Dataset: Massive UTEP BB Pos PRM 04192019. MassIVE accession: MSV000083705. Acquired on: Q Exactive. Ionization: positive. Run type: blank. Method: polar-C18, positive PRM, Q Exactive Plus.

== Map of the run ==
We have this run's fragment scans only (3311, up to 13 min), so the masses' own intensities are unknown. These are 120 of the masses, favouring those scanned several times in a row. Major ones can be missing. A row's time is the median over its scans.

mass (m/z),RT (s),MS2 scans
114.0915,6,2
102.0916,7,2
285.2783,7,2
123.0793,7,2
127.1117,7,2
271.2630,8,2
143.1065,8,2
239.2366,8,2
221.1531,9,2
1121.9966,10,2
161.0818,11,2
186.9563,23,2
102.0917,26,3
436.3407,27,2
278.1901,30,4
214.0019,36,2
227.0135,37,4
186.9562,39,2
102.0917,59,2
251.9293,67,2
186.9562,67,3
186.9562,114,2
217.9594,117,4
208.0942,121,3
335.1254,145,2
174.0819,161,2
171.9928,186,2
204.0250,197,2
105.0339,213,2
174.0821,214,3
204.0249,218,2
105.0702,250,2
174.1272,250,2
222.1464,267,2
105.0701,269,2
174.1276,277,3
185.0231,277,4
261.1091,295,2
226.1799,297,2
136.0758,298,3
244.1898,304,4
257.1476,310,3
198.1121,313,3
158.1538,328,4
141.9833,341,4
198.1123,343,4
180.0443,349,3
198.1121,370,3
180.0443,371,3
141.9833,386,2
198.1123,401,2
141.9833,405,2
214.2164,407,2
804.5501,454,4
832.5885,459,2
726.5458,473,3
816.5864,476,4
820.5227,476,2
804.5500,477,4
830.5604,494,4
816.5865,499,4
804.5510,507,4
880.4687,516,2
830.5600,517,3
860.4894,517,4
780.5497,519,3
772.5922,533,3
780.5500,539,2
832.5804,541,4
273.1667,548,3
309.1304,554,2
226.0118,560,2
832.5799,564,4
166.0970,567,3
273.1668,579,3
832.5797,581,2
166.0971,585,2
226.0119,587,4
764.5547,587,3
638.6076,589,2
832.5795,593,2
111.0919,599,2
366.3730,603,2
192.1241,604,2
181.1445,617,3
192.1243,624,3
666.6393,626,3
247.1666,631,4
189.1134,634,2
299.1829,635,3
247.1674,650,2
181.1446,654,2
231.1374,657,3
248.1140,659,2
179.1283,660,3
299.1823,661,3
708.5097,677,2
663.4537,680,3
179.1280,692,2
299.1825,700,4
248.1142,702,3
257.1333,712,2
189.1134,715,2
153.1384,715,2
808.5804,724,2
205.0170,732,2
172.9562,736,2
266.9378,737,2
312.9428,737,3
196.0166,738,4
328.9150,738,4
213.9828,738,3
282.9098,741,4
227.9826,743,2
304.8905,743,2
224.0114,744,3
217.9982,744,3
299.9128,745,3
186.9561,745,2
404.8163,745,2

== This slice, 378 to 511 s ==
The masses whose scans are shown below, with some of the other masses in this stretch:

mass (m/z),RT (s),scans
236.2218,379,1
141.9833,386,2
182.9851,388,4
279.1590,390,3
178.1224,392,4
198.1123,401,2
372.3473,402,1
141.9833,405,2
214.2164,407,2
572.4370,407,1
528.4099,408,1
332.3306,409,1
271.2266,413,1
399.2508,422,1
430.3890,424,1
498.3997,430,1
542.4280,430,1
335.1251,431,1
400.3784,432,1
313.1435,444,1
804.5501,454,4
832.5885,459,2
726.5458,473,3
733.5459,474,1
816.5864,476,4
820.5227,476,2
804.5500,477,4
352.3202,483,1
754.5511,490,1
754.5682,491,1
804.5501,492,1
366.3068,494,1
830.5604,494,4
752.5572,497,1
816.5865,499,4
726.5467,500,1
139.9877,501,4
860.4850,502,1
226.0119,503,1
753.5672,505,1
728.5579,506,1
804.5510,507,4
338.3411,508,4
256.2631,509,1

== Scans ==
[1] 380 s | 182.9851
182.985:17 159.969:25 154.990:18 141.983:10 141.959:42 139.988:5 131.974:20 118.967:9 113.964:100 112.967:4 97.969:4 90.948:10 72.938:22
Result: Reads as inorganic or metal-containing ion. Confidence 0.80.

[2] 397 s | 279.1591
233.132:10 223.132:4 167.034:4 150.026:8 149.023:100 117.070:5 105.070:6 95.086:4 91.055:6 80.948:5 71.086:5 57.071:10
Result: Tentatively Octyl hydrogen phthalate, CCCCCCCCOC(=O)c1ccccc1C(=O)O or a related isomer (C16H22O4, [M+H]+). Confidence 0.51.
Ranked candidates for C16H22O4 [M+H]+:
Octyl hydrogen phthalate, CCCCCCCCOC(=O)c1ccccc1C(=O)O, p=0.40
MEHP, CCCCC(CC)COC(=O)c1ccccc1C(=O)O, p=0.15
Dibutyl phthalate, CCCCOC(=O)c1ccccc1C(=O)OCCCC, p=0.06
Diisobutyl phthalate, CC(C)COC(=O)c1ccccc1C(=O)OCC(C)C, p=0.05
none of these, p=0.34
Peak assignments:
m/z 57.071 C4H9+
m/z 71.086 C5H11+
m/z 91.055 C7H7+
m/z 95.086 C7H11+
m/z 105.070 C8H9+
m/z 117.070 C9H9+
m/z 149.023 C8H5O3+
m/z 167.034 C8H7O4+
m/z 223.132 C13H19O3+ loss of C3H4O

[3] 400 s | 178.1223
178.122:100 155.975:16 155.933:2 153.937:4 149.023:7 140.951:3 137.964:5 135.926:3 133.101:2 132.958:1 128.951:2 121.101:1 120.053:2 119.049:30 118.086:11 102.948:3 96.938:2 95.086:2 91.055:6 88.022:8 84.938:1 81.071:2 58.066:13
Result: Composition C11H16NO+; not identified further.

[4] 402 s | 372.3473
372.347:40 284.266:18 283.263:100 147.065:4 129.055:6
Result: Composition C22H46NO3+; not identified further. Confidence 0.98.
Peak assignments:
m/z 129.055 C6H9O3+
m/z 283.263 C18H35O2+ loss of C4H11NO
m/z 372.347 precursor

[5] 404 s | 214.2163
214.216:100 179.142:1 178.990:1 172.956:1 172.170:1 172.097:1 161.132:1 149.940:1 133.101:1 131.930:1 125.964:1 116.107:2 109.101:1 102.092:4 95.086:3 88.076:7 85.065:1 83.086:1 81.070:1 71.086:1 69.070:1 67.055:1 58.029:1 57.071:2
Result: Composition C13H28NO+; not identified further. Confidence 1.00.
Peak assignments:
m/z 57.071 C4H9+
m/z 58.029 C2H4NO+
m/z 67.055 C5H7+
m/z 69.070 C5H9+
m/z 71.086 C5H11+
m/z 81.070 C6H9+
m/z 83.086 C6H11+
m/z 85.065 C5H9O+
m/z 88.076 C4H10NO+
m/z 95.086 C7H11+
m/z 102.092 C5H12NO+
m/z 109.101 C8H13+
m/z 116.107 C6H14NO+ loss of C7H14
m/z 172.170 C10H22NO+ loss of C3H6
m/z 214.216 precursor

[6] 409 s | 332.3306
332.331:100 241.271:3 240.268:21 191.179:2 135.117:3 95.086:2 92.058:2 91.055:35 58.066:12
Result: Benzyl-dimethyl-tetradecylammonium, CCCCCCCCCCCCCC[N+](C)(C)Cc1ccccc1 or a close isomer (C23H42N, [M]+). Confidence 0.95. Class: Benzene and substituted derivatives.
Peak assignments:
m/z 58.066 C3H8N+
m/z 91.055 C7H7+
m/z 95.086 C7H11+
m/z 135.117 C10H15+
m/z 191.179 C14H23+
m/z 240.268 C16H34N+ loss of C7H8
m/z 332.331 precursor

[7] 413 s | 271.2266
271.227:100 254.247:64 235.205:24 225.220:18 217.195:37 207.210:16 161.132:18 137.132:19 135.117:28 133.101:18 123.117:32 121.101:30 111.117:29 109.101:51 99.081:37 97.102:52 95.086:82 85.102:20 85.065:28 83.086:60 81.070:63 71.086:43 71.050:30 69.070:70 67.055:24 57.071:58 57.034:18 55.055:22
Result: Ion C16H31O3+, likely [M+H]+ of C16H30O3; structure open. Confidence 0.91.
Peak assignments:
m/z 55.055 C4H7+
m/z 57.034 C3H5O+
m/z 57.071 C4H9+
m/z 67.055 C5H7+
m/z 69.070 C5H9+
m/z 71.050 C4H7O+
m/z 71.086 C5H11+
m/z 81.070 C6H9+
m/z 83.086 C6H11+
m/z 85.065 C5H9O+
m/z 85.102 C6H13+
m/z 95.086 C7H11+
m/z 97.102 C7H13+
m/z 99.081 C6H11O+
m/z 109.101 C8H13+
m/z 111.117 C8H15+
m/z 121.101 C9H13+
m/z 123.117 C9H15+
m/z 133.101 C10H13+
m/z 135.117 C10H15+
m/z 137.132 C10H17+
m/z 207.210 C15H27+ loss of CH2O2 + H2O
m/z 217.195 C16H25+ loss of 3 H2O
m/z 235.205 C16H27O+ loss of 2 H2O
m/z 271.227 precursor

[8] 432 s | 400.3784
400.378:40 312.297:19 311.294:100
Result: Composition C24H50NO3+; not identified further. Confidence 0.98.
Ranked candidates for C24H50NO3 [M]+:
2-hydroxyethyl-dimethyl-(2-octadecanoyloxyethyl)azanium, CCCCCCCCCCCCCCCCCC(=O)OCC[N+](C)(C)CCO, p=0.42
none of these, p=0.58
Peak assignments:
m/z 311.294 C20H39O2+ loss of C4H11NO
m/z 400.378 precursor

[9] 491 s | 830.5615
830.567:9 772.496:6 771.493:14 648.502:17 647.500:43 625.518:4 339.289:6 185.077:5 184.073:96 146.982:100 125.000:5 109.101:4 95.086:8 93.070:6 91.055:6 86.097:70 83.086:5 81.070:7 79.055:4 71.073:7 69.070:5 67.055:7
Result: Composition C46H82NNaO8P+; not identified further. Confidence 0.92. Class: Glycerophospholipids.
Peak assignments:
m/z 67.055 C5H7+
m/z 69.070 C5H9+
m/z 79.055 C6H7+
m/z 81.070 C6H9+
m/z 83.086 C6H11+
m/z 86.097 C5H12N+
m/z 91.055 C7H7+
m/z 93.070 C7H9+
m/z 95.086 C7H11+
m/z 109.101 C8H13+
m/z 146.982 C2H5NaO4P+
m/z 771.493 C43H73NaO8P+ loss of C3H9N
m/z 830.567 precursor

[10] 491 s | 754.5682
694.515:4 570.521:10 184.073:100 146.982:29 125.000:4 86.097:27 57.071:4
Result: Ion formula probably C43H81NO7P+. Confidence 0.66.
Peak assignments:
m/z 57.071 C4H9+
m/z 86.097 C5H12N+
m/z 125.000 C2H6O4P+
m/z 184.073 C5H15NO4P+
m/z 694.515 C40H73NO6P+ loss of C3H8O

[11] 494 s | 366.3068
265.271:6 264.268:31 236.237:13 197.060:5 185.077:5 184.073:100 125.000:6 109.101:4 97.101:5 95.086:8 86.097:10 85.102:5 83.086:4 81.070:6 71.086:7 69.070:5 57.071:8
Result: Fragments with one fitting formula: 95.086 C7H11+, 86.097 C5H12N+, 81.070 C6H9+, 71.086 C5H11+, 57.071 C4H9+.

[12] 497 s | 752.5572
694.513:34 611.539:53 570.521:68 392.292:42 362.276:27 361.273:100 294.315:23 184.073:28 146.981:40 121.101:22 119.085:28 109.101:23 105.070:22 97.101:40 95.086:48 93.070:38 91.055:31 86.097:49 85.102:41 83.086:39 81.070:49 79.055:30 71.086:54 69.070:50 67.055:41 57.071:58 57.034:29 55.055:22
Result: Composition C43H79NO7P+; not identified further. Confidence 0.97.
Peak assignments:
m/z 55.055 C4H7+
m/z 57.034 C3H5O+
m/z 57.071 C4H9+
m/z 67.055 C5H7+
m/z 69.070 C5H9+
m/z 71.086 C5H11+
m/z 79.055 C6H7+
m/z 81.070 C6H9+
m/z 83.086 C6H11+
m/z 85.102 C6H13+
m/z 86.097 C5H12N+
m/z 91.055 C7H7+
m/z 93.070 C7H9+
m/z 95.086 C7H11+
m/z 97.101 C7H13+
m/z 105.070 C8H9+
m/z 109.101 C8H13+
m/z 119.085 C9H11+
m/z 121.101 C9H13+
m/z 184.073 C5H15NO4P+
m/z 294.315 C20H40N+
m/z 361.273 C23H37O3+
m/z 392.292 C20H43NO4P+
m/z 611.539 C41H71O3+

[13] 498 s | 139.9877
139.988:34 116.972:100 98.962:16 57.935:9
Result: Probably not a sample metabolite as such: nickel adduct ion, NiC4H6N2+. Confidence 0.60.

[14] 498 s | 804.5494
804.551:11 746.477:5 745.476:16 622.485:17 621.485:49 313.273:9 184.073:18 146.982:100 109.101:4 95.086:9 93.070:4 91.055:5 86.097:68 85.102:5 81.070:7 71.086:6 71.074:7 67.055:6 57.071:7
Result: A weak lead: PC 36:4, C44H80NO8P, [M+Na]+. Confidence 0.59.
Peak assignments:
m/z 57.071 C4H9+
m/z 67.055 C5H7+
m/z 71.086 C5H11+
m/z 81.070 C6H9+
m/z 85.102 C6H13+
m/z 86.097 C5H12N+
m/z 91.055 C7H7+
m/z 93.070 C7H9+
m/z 95.086 C7H11+
m/z 109.101 C8H13+
m/z 146.982 C2H5NaO4P+
m/z 313.273 C19H37O3+
m/z 745.476 C41H71NaO8P+ loss of C3H9N
m/z 804.551 precursor

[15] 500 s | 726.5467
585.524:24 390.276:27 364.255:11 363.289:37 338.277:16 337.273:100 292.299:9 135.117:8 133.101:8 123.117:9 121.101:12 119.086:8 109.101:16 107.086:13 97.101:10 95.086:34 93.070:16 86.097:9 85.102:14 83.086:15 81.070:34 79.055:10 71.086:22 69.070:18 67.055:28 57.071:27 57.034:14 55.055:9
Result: Composition C41H77NO7P+; not identified further. Confidence 1.00. Class: Glycerophospholipids.
Peak assignments:
m/z 55.055 C4H7+
m/z 57.034 C3H5O+
m/z 57.071 C4H9+
m/z 67.055 C5H7+
m/z 69.070 C5H9+
m/z 71.086 C5H11+
m/z 79.055 C6H7+
m/z 81.070 C6H9+
m/z 83.086 C6H11+
m/z 85.102 C6H13+
m/z 86.097 C5H12N+
m/z 93.070 C7H9+
m/z 95.086 C7H11+
m/z 97.101 C7H13+
m/z 107.086 C8H11+
m/z 109.101 C8H13+
m/z 119.086 C9H11+
m/z 121.101 C9H13+
m/z 123.117 C9H15+
m/z 133.101 C10H13+
m/z 135.117 C10H15+
m/z 292.299 C20H38N+
m/z 337.273 C21H37O3+
m/z 363.289 C23H39O3+
m/z 390.276 C20H41NO4P+
m/z 585.524 C39H69O3+

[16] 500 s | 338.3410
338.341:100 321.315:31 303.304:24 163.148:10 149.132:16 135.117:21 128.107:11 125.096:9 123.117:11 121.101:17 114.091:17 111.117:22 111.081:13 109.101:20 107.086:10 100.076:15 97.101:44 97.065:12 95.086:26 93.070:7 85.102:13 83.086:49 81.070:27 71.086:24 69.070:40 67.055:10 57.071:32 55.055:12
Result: Ion C22H44NO+, likely [M+H]+ of C22H43NO; structure open. Confidence 0.95. Class: Fatty Acyls.
Peak assignments:
m/z 55.055 C4H7+
m/z 57.071 C4H9+
m/z 67.055 C5H7+
m/z 69.070 C5H9+
m/z 71.086 C5H11+
m/z 81.070 C6H9+
m/z 83.086 C6H11+
m/z 85.102 C6H13+
m/z 93.070 C7H9+
m/z 95.086 C7H11+
m/z 97.065 C6H9O+
m/z 97.101 C7H13+
m/z 100.076 C5H10NO+
m/z 107.086 C8H11+
m/z 109.101 C8H13+
m/z 111.081 C7H11O+
m/z 111.117 C8H15+
m/z 114.091 C6H12NO+
m/z 121.101 C9H13+
m/z 123.117 C9H15+
m/z 125.096 C8H13O+
m/z 128.107 C7H14NO+
m/z 135.117 C10H15+
m/z 149.132 C11H17+
m/z 163.148 C12H19+
m/z 303.304 C22H39+ loss of H2O + NH3
m/z 321.315 C22H41O+ loss of NH3
m/z 338.341 precursor

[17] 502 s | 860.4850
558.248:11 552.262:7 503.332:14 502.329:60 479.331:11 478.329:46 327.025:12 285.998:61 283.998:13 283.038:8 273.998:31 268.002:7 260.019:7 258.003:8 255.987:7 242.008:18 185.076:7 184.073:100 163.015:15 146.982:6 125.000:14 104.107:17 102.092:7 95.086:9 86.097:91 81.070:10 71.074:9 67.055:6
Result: Fragments with one fitting formula: 104.107 C5H14NO+, 95.086 C7H11+, 86.097 C5H12N+, 81.070 C6H9+, 67.055 C5H7+.

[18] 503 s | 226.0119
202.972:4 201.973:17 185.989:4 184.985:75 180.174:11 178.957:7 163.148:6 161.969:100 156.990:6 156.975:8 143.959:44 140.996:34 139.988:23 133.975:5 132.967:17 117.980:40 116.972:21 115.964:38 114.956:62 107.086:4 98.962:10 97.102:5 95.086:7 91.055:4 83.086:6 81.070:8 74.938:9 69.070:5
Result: Reads as inorganic or metal-containing ion. Confidence 0.80.

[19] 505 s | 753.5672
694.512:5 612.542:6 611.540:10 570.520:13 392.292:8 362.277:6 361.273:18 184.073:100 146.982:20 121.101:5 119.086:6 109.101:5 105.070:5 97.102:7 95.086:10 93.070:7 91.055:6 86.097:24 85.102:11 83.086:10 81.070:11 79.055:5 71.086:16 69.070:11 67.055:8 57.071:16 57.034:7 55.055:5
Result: Fragments with one fitting formula: 119.086 C9H11+, 109.101 C8H13+, 97.102 C7H13+, 95.086 C7H11+, 93.070 C7H9+, 91.055 C7H7+, 86.097 C5H12N+, 85.102 C6H13+, 83.086 C6H11+, 81.070 C6H9+, 79.055 C6H7+, 71.086 C5H11+, 69.070 C5H9+, 67.055 C5H7+, 57.071 C4H9+, 57.034 C3H5O+.

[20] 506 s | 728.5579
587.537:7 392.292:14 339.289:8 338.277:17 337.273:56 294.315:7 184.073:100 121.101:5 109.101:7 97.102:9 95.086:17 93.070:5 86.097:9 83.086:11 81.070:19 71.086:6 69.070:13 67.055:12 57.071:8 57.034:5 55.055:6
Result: Composition C41H79NO7P+; not identified further. Confidence 0.94. Class: Glycerophospholipids.
Peak assignments:
m/z 55.055 C4H7+
m/z 57.034 C3H5O+
m/z 57.071 C4H9+
m/z 67.055 C5H7+
m/z 69.070 C5H9+
m/z 71.086 C5H11+
m/z 81.070 C6H9+
m/z 83.086 C6H11+
m/z 86.097 C5H12N+
m/z 93.070 C7H9+
m/z 95.086 C7H11+
m/z 97.102 C7H13+
m/z 109.101 C8H13+
m/z 121.101 C9H13+
m/z 184.073 C5H15NO4P+
m/z 294.315 C20H40N+
m/z 337.273 C21H37O3+
m/z 339.289 C21H39O3+
m/z 392.292 C20H43NO4P+
m/z 587.537 C39H71O3+

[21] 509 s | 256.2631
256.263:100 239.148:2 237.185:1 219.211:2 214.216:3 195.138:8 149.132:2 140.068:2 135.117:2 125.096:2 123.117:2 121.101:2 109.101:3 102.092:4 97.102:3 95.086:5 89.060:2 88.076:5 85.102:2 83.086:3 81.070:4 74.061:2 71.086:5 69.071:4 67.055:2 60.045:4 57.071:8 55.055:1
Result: Composition C16H34NO+; not identified further. Confidence 1.00.
Peak assignments:
m/z 55.055 C4H7+
m/z 57.071 C4H9+
m/z 60.045 C2H6NO+
m/z 67.055 C5H7+
m/z 69.071 C5H9+
m/z 71.086 C5H11+
m/z 74.061 C3H8NO+
m/z 81.070 C6H9+
m/z 83.086 C6H11+
m/z 85.102 C6H13+
m/z 88.076 C4H10NO+
m/z 95.086 C7H11+
m/z 97.102 C7H13+
m/z 102.092 C5H12NO+
m/z 109.101 C8H13+
m/z 121.101 C9H13+
m/z 123.117 C9H15+
m/z 125.096 C8H13O+
m/z 135.117 C10H15+
m/z 214.216 C13H28NO+ loss of C3H6
m/z 256.263 precursor

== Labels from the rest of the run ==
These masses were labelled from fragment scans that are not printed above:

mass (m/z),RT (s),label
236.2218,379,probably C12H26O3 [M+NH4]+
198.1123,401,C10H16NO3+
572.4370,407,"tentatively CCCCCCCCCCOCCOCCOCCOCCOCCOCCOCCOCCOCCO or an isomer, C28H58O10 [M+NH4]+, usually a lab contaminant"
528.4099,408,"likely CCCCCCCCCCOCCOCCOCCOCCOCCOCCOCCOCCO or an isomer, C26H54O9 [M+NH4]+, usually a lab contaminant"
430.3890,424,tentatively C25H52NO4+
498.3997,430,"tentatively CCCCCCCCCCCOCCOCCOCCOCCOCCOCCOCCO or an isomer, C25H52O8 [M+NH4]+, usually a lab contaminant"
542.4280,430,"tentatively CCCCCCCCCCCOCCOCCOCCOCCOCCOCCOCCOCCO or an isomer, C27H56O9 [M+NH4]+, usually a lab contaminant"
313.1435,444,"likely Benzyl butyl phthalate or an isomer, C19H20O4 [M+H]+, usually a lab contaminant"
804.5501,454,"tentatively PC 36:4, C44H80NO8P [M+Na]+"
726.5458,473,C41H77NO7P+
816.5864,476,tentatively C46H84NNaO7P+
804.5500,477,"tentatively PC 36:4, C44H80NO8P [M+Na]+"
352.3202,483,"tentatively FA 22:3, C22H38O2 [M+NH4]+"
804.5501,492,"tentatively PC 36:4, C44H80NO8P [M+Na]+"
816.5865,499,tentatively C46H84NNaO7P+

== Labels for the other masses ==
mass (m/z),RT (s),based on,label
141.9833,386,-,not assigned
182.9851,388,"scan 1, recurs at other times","probably an inorganic or metal-containing ion (perhaps background, or a peak's tail)"
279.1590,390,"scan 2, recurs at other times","tentatively Octyl hydrogen phthalate or an isomer, C16H22O4 [M+H]+, usually a lab contaminant (perhaps background, or a peak's tail)"
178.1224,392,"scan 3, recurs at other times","probably C11H16NO+ (perhaps background, or a peak's tail)"
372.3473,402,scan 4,C22H46NO3+
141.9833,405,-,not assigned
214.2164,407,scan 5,C13H28NO+
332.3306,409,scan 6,"Benzyl-dimethyl-tetradecylammonium or an isomer, C23H42N [M]+, usually a lab contaminant"
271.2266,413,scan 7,probably C16H30O3 [M+H]+
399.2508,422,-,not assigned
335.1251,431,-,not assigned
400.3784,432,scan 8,C24H50NO3+
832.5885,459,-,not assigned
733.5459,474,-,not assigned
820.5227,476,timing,probably [M+K]+ of the molecule that gives 804.5500 (tentatively PC 36:4)
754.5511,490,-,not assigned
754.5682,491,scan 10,tentatively C43H81NO7P+
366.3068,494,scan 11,not assigned
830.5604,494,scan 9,C46H82NNaO8P+
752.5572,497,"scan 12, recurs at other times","C43H79NO7P+ (perhaps background, or a peak's tail)"
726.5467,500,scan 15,C41H77NO7P+
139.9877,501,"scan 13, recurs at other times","probably a nickel adduct ion (perhaps background, or a peak's tail)"
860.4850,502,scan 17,not assigned
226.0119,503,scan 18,probably an inorganic or metal-containing ion
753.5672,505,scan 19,not assigned
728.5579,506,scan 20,C41H79NO7P+
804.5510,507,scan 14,"tentatively PC 36:4, C44H80NO8P [M+Na]+"
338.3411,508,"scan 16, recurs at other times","probably C22H43NO [M+H]+ (perhaps background, or a peak's tail)"
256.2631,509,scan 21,C16H34NO+

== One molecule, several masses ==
- At 477 s, 2 masses probably come from one molecule, tentatively PC 36:4 (C44H80NO8P): 804.5500 [M+Na]+ and 820.5227 [M+K]+.